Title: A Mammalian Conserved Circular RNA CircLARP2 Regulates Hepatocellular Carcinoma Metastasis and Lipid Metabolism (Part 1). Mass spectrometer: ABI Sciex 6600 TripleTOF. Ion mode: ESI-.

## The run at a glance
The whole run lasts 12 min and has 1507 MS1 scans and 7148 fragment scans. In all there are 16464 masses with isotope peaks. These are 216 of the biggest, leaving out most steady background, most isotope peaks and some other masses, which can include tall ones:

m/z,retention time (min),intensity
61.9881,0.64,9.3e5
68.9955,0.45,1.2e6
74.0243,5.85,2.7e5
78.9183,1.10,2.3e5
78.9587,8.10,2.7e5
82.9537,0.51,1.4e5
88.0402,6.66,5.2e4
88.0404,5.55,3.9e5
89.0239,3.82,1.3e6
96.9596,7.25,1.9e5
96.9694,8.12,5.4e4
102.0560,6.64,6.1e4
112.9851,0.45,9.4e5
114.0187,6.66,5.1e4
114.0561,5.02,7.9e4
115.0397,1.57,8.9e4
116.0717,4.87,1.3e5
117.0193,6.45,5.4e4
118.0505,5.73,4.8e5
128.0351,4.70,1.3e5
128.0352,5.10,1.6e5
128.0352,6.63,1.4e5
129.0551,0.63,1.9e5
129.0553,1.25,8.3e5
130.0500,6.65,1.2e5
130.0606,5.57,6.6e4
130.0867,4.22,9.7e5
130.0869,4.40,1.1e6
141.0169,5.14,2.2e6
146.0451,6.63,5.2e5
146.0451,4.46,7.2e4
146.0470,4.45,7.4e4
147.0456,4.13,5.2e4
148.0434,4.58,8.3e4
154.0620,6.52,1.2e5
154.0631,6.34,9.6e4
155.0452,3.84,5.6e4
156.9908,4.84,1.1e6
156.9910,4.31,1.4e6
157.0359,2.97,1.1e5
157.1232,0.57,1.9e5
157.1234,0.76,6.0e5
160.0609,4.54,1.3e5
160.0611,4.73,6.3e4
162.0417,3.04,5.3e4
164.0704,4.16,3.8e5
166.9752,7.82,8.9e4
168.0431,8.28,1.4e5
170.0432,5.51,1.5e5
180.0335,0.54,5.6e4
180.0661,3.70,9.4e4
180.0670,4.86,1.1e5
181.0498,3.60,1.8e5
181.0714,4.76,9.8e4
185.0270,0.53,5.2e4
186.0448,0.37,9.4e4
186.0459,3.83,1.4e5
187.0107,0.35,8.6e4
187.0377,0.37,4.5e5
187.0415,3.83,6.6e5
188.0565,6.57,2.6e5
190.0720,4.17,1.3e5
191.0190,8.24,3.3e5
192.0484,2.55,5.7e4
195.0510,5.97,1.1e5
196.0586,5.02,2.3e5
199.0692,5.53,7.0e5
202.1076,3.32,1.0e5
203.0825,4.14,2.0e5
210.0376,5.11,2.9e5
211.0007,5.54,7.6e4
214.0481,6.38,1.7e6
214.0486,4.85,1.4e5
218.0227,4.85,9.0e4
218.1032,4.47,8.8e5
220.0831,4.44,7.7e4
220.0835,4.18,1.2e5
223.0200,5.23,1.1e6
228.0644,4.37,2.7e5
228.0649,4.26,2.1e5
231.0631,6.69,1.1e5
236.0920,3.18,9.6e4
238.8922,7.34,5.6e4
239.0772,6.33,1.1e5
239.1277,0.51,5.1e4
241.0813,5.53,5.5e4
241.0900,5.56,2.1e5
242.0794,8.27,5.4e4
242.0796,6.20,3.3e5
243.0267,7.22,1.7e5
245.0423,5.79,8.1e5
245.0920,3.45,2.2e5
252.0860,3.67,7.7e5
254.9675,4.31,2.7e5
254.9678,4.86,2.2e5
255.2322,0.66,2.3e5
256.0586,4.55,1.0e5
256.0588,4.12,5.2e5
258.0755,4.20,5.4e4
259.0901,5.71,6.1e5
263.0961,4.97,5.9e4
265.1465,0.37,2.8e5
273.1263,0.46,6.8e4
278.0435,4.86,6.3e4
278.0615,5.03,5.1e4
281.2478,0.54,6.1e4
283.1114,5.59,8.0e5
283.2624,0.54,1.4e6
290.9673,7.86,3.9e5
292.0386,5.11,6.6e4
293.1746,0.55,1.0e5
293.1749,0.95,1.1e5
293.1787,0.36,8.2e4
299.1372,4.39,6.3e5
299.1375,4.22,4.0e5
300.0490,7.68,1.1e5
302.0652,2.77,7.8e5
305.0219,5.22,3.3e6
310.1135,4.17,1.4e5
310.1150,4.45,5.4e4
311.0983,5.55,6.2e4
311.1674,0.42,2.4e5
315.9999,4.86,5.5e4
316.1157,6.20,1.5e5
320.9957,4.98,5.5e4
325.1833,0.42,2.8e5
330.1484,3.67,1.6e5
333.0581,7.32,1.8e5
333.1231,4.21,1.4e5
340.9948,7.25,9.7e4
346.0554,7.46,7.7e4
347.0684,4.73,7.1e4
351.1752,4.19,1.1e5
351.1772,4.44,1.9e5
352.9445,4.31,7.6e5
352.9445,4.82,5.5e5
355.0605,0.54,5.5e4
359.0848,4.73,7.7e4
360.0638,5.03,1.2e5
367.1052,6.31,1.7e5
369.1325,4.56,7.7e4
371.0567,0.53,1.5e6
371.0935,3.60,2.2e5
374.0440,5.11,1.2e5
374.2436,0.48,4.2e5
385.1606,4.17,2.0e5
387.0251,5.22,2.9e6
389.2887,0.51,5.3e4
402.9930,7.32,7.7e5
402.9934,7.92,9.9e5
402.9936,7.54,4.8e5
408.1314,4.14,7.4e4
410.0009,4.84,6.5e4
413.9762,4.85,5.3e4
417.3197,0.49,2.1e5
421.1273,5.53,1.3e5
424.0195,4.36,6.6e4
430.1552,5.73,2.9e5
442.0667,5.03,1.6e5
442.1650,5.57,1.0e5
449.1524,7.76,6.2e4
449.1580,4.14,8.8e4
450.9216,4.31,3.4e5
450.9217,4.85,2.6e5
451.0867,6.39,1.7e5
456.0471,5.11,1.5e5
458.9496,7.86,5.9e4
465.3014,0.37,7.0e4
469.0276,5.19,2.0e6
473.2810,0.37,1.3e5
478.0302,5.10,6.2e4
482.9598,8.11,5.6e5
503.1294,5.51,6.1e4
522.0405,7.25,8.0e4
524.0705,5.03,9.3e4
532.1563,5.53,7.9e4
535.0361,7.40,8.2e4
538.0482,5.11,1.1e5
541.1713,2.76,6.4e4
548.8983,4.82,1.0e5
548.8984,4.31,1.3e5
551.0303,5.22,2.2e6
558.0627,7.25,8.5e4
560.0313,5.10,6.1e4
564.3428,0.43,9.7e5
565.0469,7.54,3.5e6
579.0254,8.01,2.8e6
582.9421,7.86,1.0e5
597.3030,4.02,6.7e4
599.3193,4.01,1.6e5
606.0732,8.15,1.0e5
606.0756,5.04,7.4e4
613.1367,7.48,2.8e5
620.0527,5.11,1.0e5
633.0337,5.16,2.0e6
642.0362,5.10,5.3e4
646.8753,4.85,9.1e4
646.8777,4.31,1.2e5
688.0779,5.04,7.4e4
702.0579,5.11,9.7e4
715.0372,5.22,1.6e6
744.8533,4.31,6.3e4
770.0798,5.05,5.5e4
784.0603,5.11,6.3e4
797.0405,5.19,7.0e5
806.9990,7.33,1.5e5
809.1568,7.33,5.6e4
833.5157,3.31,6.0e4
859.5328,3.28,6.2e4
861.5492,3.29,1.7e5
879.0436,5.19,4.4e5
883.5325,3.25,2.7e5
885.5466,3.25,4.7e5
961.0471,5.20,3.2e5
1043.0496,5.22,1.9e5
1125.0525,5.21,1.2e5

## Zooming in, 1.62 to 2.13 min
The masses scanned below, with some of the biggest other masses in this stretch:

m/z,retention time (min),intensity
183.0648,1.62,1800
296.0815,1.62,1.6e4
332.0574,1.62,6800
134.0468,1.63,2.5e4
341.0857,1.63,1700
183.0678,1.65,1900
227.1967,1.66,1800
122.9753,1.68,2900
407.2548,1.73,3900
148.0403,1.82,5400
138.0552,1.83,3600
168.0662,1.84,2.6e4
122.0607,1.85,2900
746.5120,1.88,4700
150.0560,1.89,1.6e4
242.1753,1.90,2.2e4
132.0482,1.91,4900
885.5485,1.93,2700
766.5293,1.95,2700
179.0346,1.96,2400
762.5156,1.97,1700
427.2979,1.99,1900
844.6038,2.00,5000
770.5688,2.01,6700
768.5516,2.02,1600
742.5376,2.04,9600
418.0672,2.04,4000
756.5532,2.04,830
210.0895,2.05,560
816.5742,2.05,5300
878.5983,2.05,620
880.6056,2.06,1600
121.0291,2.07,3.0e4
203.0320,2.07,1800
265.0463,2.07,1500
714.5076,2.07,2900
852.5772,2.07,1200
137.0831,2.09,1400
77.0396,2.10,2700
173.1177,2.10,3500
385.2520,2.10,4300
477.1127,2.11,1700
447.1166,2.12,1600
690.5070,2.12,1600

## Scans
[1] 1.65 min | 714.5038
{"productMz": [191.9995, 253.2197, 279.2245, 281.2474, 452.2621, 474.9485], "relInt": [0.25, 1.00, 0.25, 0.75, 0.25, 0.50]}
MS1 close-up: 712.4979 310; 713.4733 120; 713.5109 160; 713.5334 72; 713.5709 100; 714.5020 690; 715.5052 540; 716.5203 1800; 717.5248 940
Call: Ion C39H73NO8P-, likely [M-H]- of C39H74NO8P; structure open. (p = 0.74).
Peak assignments:
281.2474: C18H33O2-
253.2197: C16H29O2-

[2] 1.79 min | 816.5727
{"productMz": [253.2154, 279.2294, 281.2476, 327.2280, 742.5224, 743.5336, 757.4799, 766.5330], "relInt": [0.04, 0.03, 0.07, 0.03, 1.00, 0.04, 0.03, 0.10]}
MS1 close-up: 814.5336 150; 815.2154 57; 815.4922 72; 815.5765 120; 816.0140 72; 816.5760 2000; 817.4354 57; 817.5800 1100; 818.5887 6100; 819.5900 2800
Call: The ion is C44H83NO10P-. This scan alone may not settle the call.

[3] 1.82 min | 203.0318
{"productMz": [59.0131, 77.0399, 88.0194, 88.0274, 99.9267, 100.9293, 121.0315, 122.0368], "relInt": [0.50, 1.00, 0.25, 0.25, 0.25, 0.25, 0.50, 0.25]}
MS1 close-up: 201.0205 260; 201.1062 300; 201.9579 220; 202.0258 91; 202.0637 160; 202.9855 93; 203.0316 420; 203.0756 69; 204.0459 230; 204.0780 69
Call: Fragments with one fitting formula: 77.0399 C6H5-, 59.0131 C2H3O2-.

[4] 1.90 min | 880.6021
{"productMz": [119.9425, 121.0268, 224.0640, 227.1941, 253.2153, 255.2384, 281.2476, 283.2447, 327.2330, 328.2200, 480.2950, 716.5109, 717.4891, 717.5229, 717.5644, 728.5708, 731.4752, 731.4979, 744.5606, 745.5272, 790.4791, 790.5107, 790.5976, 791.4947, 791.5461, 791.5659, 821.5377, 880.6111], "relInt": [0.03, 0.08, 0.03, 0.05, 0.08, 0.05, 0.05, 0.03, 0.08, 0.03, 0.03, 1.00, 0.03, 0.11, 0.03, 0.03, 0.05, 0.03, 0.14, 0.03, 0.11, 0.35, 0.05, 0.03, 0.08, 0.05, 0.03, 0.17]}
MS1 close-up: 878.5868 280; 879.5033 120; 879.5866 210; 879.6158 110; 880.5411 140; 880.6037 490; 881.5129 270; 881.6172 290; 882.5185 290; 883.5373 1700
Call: Best ion formula, uncertain: C49H87NO10P-. This scan alone may not settle the call.

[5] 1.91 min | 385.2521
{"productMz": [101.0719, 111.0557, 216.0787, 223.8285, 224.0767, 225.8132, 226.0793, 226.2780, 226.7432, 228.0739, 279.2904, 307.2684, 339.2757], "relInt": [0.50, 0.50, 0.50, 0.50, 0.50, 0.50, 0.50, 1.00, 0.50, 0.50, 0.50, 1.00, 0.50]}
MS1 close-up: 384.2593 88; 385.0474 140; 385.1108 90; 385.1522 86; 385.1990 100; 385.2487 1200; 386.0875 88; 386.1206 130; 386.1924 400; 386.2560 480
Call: The ion is C20H37N2O3S-. This scan alone may not settle the call. Much of the strong signal is not assigned to this ion.

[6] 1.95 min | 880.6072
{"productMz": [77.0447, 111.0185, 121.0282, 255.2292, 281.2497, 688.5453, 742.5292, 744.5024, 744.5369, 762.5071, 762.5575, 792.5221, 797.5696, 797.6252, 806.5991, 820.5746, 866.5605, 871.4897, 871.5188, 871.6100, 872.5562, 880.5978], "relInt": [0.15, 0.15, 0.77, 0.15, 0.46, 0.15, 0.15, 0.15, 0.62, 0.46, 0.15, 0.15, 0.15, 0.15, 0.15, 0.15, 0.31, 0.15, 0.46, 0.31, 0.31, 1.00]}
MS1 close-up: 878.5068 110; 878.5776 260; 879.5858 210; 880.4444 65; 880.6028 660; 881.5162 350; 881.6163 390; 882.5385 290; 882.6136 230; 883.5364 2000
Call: Likely the lipid PE 42:5 (C47H84NO8P, [M+CH3COO]-). (p = 0.77).
Peak assignments:
880.5978: C49H87NO10P- precursor
806.5991: C47H85NO7P- loss of C2H2O3
797.5696: C45H82O9P- loss of C4H5NO
792.5221: C44H75NO9P- loss of C5H12O
281.2497: C18H33O2-
121.0282: C7H5O2-

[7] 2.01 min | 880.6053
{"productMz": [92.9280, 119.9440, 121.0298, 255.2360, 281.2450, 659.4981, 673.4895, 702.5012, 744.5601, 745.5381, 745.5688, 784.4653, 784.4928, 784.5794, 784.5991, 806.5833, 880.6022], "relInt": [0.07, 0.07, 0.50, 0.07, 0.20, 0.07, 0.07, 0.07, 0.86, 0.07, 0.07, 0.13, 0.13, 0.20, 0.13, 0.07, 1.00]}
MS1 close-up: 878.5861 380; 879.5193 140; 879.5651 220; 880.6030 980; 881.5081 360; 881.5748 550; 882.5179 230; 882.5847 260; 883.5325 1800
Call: Best ion formula, uncertain: C49H87NO10P-.

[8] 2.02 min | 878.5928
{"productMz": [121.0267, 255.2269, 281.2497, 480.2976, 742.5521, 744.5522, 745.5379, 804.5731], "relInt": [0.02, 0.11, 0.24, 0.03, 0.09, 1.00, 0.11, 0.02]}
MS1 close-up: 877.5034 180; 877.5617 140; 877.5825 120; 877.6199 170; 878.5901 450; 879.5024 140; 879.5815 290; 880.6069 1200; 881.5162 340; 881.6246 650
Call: Likely the lipid PC 40:6 (C48H84NO8P, [M+HCOO]-). This scan alone may not settle the call. (p = 0.70).
Peak assignments:
281.2497: C18H33O2-

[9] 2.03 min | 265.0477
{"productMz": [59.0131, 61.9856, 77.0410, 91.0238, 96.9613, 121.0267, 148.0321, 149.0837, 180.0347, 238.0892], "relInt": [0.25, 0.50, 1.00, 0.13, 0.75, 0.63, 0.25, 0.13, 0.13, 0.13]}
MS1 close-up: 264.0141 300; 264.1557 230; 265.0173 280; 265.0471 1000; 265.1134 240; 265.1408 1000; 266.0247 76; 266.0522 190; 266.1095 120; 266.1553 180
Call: Fragments with one fitting formula: 59.0131 C2H3O2-. Candidate ion formulas, none certain: C8H13N2O6S- 0.14. The spectrum may be mixed.

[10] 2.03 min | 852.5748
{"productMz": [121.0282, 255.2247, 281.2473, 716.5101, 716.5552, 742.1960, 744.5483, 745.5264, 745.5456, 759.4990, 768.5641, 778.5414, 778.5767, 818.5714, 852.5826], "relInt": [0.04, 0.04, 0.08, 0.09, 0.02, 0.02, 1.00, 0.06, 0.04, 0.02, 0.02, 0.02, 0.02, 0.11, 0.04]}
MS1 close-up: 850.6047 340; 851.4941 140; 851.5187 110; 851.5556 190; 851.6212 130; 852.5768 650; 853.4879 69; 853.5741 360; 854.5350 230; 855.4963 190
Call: This mass peaks at the same time as that of scan 2, and the two masses fit one molecule, C43H82NO8P, as [M+HCOO]- there and [M-H+CH3COONa]- here. Going by this scan only: Best ion formula, uncertain: C47H83NO10P-. This scan alone may not settle the call. (p = 0.70).
Peak assignments:
852.5826: C47H83NO10P- precursor
281.2473: C18H33O2-

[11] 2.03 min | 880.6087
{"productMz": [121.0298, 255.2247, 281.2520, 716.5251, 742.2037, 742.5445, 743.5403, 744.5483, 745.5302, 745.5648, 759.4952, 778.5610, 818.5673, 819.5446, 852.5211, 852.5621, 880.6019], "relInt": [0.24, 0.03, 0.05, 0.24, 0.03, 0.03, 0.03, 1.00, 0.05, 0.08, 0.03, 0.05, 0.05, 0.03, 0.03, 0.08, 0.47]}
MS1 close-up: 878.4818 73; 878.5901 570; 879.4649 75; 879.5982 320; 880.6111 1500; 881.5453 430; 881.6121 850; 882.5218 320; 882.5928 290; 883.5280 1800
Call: Tentatively the lipid PC 40:5 (C48H86NO8P, [M+HCOO]-). This scan alone may not settle the call. (p = 0.69).
Peak assignments:
880.6019: C49H87NO10P- precursor
818.5673: C47H81NO8P- loss of C2H6O2
121.0298: C7H5O2-

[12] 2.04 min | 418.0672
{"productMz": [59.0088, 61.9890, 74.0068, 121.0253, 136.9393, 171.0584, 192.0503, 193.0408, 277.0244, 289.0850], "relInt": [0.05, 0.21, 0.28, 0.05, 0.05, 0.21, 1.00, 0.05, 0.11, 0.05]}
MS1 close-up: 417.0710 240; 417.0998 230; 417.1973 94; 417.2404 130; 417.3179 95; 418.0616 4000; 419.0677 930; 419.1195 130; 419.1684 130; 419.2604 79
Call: Unknown.

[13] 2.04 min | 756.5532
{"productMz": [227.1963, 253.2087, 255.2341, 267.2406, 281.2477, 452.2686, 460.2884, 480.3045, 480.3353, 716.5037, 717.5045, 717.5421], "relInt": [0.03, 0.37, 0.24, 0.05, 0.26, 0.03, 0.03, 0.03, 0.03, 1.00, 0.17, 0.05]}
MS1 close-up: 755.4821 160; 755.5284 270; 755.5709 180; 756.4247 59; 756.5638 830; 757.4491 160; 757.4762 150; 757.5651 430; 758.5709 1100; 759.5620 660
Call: Best ion formula, uncertain: C42H79NO8P-.

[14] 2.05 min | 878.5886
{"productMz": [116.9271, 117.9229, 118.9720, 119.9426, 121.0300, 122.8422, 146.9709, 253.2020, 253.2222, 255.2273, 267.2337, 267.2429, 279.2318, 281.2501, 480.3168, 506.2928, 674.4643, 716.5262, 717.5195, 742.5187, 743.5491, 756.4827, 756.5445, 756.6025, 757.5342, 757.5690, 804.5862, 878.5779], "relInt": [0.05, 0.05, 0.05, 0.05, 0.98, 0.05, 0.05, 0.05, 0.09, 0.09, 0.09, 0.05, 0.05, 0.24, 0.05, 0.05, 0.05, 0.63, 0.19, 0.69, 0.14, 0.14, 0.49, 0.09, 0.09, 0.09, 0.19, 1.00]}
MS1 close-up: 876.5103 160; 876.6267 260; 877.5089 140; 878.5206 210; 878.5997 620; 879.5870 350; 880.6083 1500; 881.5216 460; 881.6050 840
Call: Tentatively the lipid PC 40:6 (C48H84NO8P, [M+HCOO]-). This scan alone may not settle the call. (p = 0.70).
Peak assignments:
804.5862: C47H83NO7P- loss of C2H2O3
757.5342: C42H78O9P-
756.4827: C40H71NO10P-
717.5195: C43H74O6P-
281.2501: C18H33O2-
279.2318: C18H31O2-
267.2337: C17H31O2-
121.0300: C7H5O2-

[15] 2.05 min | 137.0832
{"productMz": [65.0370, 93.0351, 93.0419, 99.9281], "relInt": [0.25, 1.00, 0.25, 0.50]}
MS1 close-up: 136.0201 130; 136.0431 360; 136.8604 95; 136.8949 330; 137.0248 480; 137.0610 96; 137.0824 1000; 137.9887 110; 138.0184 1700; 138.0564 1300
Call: The ion is C6H9N4-. This scan alone may not settle the call. Much of the strong signal is not assigned to this ion. The spectrum may be mixed.

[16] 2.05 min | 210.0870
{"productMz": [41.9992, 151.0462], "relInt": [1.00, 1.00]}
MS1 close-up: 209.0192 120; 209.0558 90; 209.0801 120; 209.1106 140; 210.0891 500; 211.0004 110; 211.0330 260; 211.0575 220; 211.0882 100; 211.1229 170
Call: The ion is C9H12N3O3-. This scan alone may not settle the call. (p = 0.95).
Peak assignments:
41.9992: CNO-

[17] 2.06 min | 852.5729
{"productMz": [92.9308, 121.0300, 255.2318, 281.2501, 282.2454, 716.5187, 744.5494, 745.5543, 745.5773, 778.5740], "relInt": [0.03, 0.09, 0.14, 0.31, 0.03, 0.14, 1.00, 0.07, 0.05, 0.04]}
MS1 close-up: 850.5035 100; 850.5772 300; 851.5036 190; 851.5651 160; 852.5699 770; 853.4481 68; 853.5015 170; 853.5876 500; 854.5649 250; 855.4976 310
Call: This mass peaks at the same time as that of scan 2, and together they fit one molecule, C43H82NO8P, as [M+HCOO]- there and [M-H+CH3COONa]- here. Going by this scan only: The ion is C47H83NO10P-. (p = 0.97). Class: Glycerophospholipids. This scan alone may not settle the call.
Peak assignments:
744.5494: C41H79NO8P-
281.2501: C18H33O2-
255.2318: C16H31O2-
121.0300: C7H5O2-

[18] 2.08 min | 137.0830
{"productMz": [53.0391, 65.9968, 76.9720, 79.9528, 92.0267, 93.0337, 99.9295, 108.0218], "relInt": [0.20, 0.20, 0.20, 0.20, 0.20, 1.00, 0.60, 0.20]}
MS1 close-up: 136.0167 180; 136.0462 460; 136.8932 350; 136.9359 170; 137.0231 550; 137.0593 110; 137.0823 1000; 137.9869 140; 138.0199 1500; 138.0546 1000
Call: Ion C6H9N4-, likely [M-H]- of C6H10N4; structure open. This scan alone may not settle the call. (p = 0.74) The spectrum may be mixed.
Peak assignments:
92.0267: C4H2N3- loss of C2H7N
53.0391: C4H5- loss of C2H4N4
Candidates for C6H10N4 [M-H]-, with the chance of each:
Pentetrazol, C1CCc2nnnn2CC1 0.29
not listed 0.71

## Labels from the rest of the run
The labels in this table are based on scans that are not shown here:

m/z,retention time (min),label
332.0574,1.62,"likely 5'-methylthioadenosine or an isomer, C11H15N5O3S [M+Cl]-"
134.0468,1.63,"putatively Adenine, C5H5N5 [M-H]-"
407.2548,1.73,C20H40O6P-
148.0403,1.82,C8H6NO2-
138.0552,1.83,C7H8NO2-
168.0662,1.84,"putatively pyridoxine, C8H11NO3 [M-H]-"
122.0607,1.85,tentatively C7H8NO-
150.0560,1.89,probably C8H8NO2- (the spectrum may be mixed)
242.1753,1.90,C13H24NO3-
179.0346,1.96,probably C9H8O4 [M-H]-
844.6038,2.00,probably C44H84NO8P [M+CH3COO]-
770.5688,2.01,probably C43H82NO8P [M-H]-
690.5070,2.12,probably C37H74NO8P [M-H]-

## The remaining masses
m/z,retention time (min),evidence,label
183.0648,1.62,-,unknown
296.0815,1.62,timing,probably [M-H]- of the molecule that gives 332.0574 (likely 5'-methylthioadenosine or an isomer)
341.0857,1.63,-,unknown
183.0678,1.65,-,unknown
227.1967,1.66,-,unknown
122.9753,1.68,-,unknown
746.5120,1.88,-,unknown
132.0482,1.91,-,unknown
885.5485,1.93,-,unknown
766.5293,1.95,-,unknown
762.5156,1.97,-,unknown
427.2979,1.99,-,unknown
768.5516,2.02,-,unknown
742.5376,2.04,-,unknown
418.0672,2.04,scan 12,unknown
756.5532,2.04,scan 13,tentatively C42H79NO8P-
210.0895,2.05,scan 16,probably C9H12N3O3-
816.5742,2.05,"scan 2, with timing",probably [M+HCOO]- of the molecule that gives 770.5688 (C43H82NO8P)
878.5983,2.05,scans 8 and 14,"likely PC 40:6, C48H84NO8P [M+HCOO]-"
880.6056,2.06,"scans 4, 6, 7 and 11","likely PE 42:5, C47H84NO8P [M+CH3COO]-"
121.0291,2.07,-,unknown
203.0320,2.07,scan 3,unknown
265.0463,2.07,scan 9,unknown
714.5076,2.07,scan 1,probably C39H74NO8P [M-H]-
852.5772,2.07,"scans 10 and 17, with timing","tentatively C47H83NO10P-, though it may just be [M-H+CH3COONa]- of the molecule that gives 770.5688 (C43H82NO8P)"
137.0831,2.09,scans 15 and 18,probably C6H10N4 [M-H]- (the spectrum may be mixed)
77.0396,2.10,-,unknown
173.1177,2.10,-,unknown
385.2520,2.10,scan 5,probably C20H37N2O3S- (the spectrum may be mixed)
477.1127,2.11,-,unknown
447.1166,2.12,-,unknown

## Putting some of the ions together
- At 1.62 min, 2 masses probably come from one molecule, likely 5'-methylthioadenosine or an isomer (C11H15N5O3S): 332.0574 [M+Cl]- and 296.0815 [M-H]-.
- At 2.01 min, 2 masses probably come from one molecule, C43H82NO8P: 770.5688 [M-H]- and 816.5742 [M+HCOO]-.